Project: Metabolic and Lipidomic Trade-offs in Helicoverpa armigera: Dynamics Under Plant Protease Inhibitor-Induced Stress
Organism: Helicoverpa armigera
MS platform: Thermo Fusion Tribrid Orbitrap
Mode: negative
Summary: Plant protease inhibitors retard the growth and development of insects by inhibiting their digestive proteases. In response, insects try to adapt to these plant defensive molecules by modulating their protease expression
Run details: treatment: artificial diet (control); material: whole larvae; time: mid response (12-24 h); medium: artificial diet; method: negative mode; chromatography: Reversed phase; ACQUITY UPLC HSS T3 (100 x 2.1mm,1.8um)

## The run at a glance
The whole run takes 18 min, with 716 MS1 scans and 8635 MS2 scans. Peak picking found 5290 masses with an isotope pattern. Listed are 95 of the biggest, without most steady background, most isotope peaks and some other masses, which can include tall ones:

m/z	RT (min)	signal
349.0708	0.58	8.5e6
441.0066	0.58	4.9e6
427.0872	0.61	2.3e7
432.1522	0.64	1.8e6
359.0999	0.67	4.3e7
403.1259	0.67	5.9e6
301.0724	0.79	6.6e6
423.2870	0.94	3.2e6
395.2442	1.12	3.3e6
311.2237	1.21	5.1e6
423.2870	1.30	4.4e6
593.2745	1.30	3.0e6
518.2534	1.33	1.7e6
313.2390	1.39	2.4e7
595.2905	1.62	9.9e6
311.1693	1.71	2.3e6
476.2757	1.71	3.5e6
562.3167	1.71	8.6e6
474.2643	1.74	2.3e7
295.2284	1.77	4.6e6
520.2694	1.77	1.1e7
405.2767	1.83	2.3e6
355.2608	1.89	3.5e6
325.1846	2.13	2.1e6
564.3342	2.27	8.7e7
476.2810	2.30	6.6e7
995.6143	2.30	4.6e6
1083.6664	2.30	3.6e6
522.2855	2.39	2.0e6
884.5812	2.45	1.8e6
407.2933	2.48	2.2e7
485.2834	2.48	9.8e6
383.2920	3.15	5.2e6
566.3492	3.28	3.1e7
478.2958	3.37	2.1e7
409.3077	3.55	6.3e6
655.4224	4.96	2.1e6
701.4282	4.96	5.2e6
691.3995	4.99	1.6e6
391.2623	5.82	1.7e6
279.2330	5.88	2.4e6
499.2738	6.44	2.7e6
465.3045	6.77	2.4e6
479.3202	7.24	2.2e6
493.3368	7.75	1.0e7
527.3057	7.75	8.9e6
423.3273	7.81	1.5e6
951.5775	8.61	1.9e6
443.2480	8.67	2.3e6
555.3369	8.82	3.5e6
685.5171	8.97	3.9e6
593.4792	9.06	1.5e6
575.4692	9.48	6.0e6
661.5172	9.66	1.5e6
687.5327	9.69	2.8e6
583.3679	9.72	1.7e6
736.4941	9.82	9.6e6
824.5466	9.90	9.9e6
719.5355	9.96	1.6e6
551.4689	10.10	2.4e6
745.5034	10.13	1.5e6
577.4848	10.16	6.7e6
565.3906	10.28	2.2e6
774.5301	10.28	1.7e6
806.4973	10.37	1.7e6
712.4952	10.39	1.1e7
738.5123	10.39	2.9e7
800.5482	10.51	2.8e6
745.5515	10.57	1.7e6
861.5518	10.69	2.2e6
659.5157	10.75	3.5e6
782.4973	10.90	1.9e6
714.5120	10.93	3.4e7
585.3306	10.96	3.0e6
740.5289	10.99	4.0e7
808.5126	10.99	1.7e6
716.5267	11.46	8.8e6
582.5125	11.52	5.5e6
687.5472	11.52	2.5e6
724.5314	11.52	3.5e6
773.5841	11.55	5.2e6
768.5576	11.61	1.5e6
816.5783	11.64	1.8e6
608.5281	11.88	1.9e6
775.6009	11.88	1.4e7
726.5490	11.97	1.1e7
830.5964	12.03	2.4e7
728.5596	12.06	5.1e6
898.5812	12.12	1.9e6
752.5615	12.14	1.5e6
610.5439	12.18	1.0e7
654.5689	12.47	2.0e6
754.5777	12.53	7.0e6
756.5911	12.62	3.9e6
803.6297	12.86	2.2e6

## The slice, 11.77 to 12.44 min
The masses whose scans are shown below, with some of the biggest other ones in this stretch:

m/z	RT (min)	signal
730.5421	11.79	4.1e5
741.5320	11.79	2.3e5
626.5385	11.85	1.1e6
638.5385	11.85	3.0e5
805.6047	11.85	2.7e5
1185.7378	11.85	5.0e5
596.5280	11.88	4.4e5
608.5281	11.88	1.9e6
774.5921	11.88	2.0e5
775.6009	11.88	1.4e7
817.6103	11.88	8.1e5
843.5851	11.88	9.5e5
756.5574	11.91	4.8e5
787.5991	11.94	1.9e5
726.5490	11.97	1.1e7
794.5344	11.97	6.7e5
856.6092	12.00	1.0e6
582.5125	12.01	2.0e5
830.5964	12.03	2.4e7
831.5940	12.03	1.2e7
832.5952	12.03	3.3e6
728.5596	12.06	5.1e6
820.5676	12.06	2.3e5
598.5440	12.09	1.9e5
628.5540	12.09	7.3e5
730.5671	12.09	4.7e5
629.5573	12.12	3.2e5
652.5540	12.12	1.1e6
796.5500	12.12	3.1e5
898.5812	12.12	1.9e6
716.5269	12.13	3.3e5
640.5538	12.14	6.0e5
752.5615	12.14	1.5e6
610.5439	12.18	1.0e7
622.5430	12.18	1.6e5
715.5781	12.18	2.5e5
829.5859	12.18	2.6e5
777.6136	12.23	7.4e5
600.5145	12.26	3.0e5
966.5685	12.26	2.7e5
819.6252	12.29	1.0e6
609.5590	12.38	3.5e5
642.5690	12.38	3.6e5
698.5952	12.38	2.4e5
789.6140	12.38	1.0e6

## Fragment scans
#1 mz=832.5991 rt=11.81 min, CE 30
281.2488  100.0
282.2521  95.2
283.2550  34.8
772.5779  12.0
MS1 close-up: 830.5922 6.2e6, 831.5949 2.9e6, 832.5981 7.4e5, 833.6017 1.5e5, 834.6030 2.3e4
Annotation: C45H85NO10P-; most likely C44H84NO8P as [M+HCOO]-. No structure assigned. Confidence 0.86. Likely class: Glycerophospholipids. The selected precursor is its M+2 isotope peak.

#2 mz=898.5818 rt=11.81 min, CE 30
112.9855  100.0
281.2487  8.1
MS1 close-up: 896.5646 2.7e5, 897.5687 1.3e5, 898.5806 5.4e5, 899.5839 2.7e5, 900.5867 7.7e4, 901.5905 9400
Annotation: Best ion formula, uncertain: C46H86NNaO12P-. Another ion of the same compound would help confirm this. Confidence 0.68.
Peak assignments: 281.2487 C18H33O2-; 112.9855 C2H2NaO4-

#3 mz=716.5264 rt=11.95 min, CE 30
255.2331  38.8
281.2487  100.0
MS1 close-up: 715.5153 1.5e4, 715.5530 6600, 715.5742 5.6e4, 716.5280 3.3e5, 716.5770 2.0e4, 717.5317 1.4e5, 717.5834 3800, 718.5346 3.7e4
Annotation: Level 3: PE 16:0_18:1 | C39H76NO8P | [M-H]-. Chain lengths come from the fragments; sn-positions and double-bond positions are open.
Peak assignments: 281.2487 C18H33O2-; 255.2331 C16H31O2-

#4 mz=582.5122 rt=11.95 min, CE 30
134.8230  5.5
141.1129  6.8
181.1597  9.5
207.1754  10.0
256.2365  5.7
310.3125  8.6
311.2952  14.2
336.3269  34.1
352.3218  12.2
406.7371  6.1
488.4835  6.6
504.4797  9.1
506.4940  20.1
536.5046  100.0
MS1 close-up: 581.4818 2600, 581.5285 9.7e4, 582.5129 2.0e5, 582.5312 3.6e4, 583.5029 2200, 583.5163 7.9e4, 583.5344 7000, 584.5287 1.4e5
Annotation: Composition C35H68NO5-; not identified further. Confidence 0.99. Likely class: Sphingolipids.
Peak assignments: 536.5046 C34H66NO3-; 506.4940 C33H64NO2-; 504.4797 C33H62NO2-; 488.4835 C33H62NO-; 352.3218 C22H42NO2-; 336.3269 C22H42NO-; 311.2952 C20H39O2-; 310.3125 C20H40NO-; 207.1754 C14H23O-; 181.1597 C12H21O-

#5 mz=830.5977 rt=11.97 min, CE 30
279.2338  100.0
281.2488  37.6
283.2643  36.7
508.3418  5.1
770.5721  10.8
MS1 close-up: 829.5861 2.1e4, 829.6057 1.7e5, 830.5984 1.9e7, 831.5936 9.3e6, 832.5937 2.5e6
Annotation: PC 36:2, C44H84NO8P, [M+HCOO]-; phosphatidylcholine by its class-specific fragments.
Peak assignments: 770.5721 C43H81NO8P-; 508.3418 C25H51NO7P-; 283.2643 C18H35O2-; 281.2488 C18H33O2-; 279.2338 C18H31O2-

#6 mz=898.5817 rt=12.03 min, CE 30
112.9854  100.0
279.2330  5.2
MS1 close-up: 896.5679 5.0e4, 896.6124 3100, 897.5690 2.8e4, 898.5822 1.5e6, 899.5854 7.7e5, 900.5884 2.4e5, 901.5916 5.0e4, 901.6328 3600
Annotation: Comes out with scan 5, and the two masses fit one molecule, C44H84NO8P, as [M+HCOO]- there and [M+HCOO+HCOONa]- here. The ion is then C46H86NNaO12P-.
Peak assignments: 279.2330 C18H31O2-; 112.9854 C2H2NaO4-

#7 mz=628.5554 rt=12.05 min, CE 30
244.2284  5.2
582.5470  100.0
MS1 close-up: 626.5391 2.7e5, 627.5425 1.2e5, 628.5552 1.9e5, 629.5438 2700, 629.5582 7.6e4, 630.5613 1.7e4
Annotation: Composition C37H74NO6-; not identified further. Confidence 1.00. Likely class: Sphingolipids.
Peak assignments: 582.5470 C36H72NO4-; 244.2284 C14H30NO2-

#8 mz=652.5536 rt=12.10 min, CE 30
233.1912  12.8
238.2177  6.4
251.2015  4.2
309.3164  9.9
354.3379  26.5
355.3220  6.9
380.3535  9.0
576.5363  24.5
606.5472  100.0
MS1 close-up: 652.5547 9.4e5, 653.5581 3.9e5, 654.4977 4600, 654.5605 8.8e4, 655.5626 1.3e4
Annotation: Composition C39H74NO6-; not identified further. Confidence 1.00.
Peak assignments: 606.5472 C38H72NO4-; 576.5363 C37H70NO3-; 380.3535 C24H46NO2-; 355.3220 C22H43O3-; 354.3379 C22H44NO2-; 309.3164 C21H41O-; 251.2015 C16H27O2-; 238.2177 C15H28NO-; 233.1912 C16H25O-

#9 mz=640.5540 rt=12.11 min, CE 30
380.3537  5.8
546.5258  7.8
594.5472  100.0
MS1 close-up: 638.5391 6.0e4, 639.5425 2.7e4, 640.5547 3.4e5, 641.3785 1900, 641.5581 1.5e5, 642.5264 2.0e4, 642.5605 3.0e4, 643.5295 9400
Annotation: Composition C38H74NO6-; not identified further. Confidence 0.98.
Peak assignments: 594.5472 C37H72NO4-; 546.5258 C36H68NO2-; 380.3537 C24H46NO2-

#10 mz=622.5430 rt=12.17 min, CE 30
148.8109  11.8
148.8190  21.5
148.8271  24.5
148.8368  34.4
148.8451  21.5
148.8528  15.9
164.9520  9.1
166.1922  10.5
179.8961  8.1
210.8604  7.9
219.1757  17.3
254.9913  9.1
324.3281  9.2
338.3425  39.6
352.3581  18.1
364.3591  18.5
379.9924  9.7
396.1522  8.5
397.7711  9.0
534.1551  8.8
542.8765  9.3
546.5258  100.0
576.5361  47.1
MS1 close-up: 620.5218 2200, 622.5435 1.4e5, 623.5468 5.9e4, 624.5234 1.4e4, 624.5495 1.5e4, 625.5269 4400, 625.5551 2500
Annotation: Composition C38H72NO5-; not identified further. Confidence 0.99.
Peak assignments: 576.5361 C37H70NO3-; 546.5258 C36H68NO2-; 364.3591 C24H46NO-; 352.3581 C23H46NO-; 338.3425 C22H44NO-; 324.3281 C21H42NO-; 219.1757 C15H23O-

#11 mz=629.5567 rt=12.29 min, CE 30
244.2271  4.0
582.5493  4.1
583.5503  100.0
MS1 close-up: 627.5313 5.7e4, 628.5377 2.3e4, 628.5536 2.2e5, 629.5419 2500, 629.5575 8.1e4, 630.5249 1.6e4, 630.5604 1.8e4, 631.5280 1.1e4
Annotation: Composition C37H74NO6-; not identified further. The selected precursor is its M+1 isotope peak.

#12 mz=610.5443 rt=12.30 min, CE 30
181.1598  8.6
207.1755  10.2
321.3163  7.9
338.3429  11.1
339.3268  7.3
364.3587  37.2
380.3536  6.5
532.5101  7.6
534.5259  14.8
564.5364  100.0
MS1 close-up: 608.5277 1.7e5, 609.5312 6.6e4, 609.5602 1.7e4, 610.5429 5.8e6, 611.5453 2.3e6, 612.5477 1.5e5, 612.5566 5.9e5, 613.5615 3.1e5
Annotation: Composition C37H72NO5-; not identified further. Confidence 1.00. Likely class: Sphingolipids.
Peak assignments: 564.5364 C36H70NO3-; 534.5259 C35H68NO2-; 532.5101 C35H66NO2-; 380.3536 C24H46NO2-; 364.3587 C24H46NO-; 339.3268 C22H43O2-; 338.3429 C22H44NO-; 321.3163 C22H41O-; 207.1755 C14H23O-; 181.1598 C12H21O-

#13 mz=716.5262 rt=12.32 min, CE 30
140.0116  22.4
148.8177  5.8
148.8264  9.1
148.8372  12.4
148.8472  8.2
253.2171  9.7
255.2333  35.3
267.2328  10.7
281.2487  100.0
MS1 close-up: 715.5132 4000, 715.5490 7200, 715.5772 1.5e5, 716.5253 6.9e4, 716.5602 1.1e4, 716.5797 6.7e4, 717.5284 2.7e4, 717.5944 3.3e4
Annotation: A weak lead: PE 34:1, C39H76NO8P, [M-H]-. Confidence 0.52. The spectrum may be mixed.
Peak assignments: 281.2487 C18H33O2-; 267.2328 C17H31O2-; 255.2333 C16H31O2-; 253.2171 C16H29O2-; 140.0116 C2H7NO4P-

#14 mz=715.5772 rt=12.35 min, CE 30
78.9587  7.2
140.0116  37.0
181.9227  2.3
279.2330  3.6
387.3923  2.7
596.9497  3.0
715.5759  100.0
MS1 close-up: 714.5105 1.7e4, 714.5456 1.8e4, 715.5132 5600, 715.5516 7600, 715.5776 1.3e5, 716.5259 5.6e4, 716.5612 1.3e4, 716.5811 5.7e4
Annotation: C40H80N2O6P-; most likely C40H81N2O6P as [M-H]-. No structure assigned. Confidence 0.81.
Peak assignments: 715.5759 C40H80N2O6P- precursor; 279.2330 C18H31O2-; 140.0116 C2H7NO4P-; 78.9587 O3P-

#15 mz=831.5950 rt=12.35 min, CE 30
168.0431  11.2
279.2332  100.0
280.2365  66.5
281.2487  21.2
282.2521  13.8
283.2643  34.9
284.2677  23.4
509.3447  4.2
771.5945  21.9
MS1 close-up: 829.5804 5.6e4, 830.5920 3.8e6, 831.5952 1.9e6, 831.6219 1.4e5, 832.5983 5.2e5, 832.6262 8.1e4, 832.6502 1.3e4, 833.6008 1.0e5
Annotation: Lipid PC 36:2 (C44H84NO8P, [M+HCOO]-); chains and positions are not fixed. The selected precursor is its M+1 isotope peak. Confidence 0.93.

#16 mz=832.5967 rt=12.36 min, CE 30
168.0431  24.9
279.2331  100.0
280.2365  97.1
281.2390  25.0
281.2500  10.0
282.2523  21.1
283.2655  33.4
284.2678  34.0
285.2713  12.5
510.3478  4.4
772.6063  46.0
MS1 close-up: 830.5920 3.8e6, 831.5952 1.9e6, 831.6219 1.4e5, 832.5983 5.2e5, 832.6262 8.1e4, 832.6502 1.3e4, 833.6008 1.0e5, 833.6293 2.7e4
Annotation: Best ion formula, uncertain: C45H85NO10P-. The selected precursor is its M+2 isotope peak.

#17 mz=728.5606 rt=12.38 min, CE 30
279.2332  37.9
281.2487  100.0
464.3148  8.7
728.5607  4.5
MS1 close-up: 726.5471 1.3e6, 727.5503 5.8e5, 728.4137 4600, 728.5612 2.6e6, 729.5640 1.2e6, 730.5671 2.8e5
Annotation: C41H79NO7P-; most likely C41H80NO7P as [M-H]-. No structure assigned. Confidence 1.00. Likely class: Glycerophospholipids.
Peak assignments: 728.5607 C41H79NO7P- precursor; 464.3148 C23H47NO6P-; 281.2487 C18H33O2-; 279.2332 C18H31O2-

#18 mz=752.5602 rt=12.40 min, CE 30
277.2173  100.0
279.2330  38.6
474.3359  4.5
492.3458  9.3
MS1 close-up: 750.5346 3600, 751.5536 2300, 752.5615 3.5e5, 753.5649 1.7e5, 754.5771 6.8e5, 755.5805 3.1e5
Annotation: A weak lead: PE O-38:4, C43H80NO7P, [M-H]-. Confidence 0.61.
Peak assignments: 492.3458 C25H51NO6P-; 474.3359 C25H49NO5P-; 279.2330 C18H31O2-; 277.2173 C18H29O2-

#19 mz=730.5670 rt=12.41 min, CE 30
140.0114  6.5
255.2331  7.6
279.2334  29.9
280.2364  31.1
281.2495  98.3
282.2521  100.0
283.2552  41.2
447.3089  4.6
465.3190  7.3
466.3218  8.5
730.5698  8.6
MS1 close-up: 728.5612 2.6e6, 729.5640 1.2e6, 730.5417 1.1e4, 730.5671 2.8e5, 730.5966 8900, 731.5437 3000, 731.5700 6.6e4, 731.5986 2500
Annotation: Composition C41H79NO7P-; not identified further. Confidence 0.91. Likely class: Glycerophospholipids. The selected precursor is its M+2 isotope peak.

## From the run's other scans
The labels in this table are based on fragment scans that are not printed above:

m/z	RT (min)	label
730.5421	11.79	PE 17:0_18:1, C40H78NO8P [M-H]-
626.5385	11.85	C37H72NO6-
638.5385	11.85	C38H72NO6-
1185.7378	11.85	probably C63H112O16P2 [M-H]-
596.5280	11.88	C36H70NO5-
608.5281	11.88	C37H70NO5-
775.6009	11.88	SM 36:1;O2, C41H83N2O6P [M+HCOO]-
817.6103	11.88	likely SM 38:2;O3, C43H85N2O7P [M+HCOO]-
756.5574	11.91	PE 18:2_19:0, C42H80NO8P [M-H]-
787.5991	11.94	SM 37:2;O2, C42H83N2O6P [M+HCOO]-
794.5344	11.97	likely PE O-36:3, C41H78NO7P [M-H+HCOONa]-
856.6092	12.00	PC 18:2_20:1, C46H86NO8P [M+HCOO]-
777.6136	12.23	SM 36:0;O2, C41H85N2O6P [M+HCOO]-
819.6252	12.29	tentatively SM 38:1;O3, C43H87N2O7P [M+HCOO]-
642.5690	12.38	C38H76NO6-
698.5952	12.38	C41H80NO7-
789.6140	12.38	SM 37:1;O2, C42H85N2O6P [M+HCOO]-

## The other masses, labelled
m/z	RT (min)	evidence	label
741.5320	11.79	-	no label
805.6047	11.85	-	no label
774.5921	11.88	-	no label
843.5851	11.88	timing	probably [M+HCOO+HCOONa]- of the molecule that gives 775.6009 (SM 36:1;O2)
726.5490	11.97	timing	probably [M-H]- of the molecule that gives 794.5344 (likely PE O-36:3)
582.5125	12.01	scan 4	C35H68NO5-
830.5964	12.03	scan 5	PC 36:2, C44H84NO8P [M+HCOO]-
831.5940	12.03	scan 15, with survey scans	probably an isotope peak of 830.5964
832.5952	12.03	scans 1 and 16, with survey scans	probably an isotope peak of 830.5964
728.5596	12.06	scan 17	probably C41H80NO7P [M-H]-
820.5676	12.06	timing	probably [M+Cl]- of the molecule that gives 830.5964 (PC 36:2)
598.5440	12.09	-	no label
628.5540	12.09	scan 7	C37H74NO6-
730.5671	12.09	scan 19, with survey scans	probably an isotope peak of 728.5596
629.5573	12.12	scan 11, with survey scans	probably an isotope peak of 628.5540
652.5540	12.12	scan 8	C39H74NO6-
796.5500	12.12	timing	probably [M-H+HCOONa]- of the molecule that gives 728.5596 (C41H80NO7P)
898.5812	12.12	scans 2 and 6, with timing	probably [M+HCOO+HCOONa]- of the molecule that gives 830.5964 (PC 36:2)
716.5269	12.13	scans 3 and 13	PE 16:0_18:1, C39H76NO8P [M-H]-
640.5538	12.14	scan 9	C38H74NO6-
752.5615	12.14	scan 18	tentatively PE O-38:4, C43H80NO7P [M-H]-
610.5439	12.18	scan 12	C37H72NO5-
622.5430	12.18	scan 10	C38H72NO5-
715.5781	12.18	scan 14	probably C40H81N2O6P [M-H]-
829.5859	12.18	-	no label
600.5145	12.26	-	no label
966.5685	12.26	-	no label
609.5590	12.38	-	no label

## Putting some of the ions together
- At 11.88 min, 2 masses probably come from one molecule, SM 36:1;O2 (C41H83N2O6P): 775.6009 [M+HCOO]- and 843.5851 [M+HCOO+HCOONa]-.
- At 11.97 min, 2 masses probably come from one molecule, likely PE O-36:3 (C41H78NO7P): 794.5344 [M-H+HCOONa]- and 726.5490 [M-H]-.
- At 12.03 min, 3 masses probably come from one molecule, PC 36:2 (C44H84NO8P): 830.5964 [M+HCOO]-, 820.5676 [M+Cl]- and 898.5812 [M+HCOO+HCOONa]-.
- At 12.06 min, 2 masses probably come from one molecule, C41H80NO7P: 728.5596 [M-H]- and 796.5500 [M-H+HCOONa]-.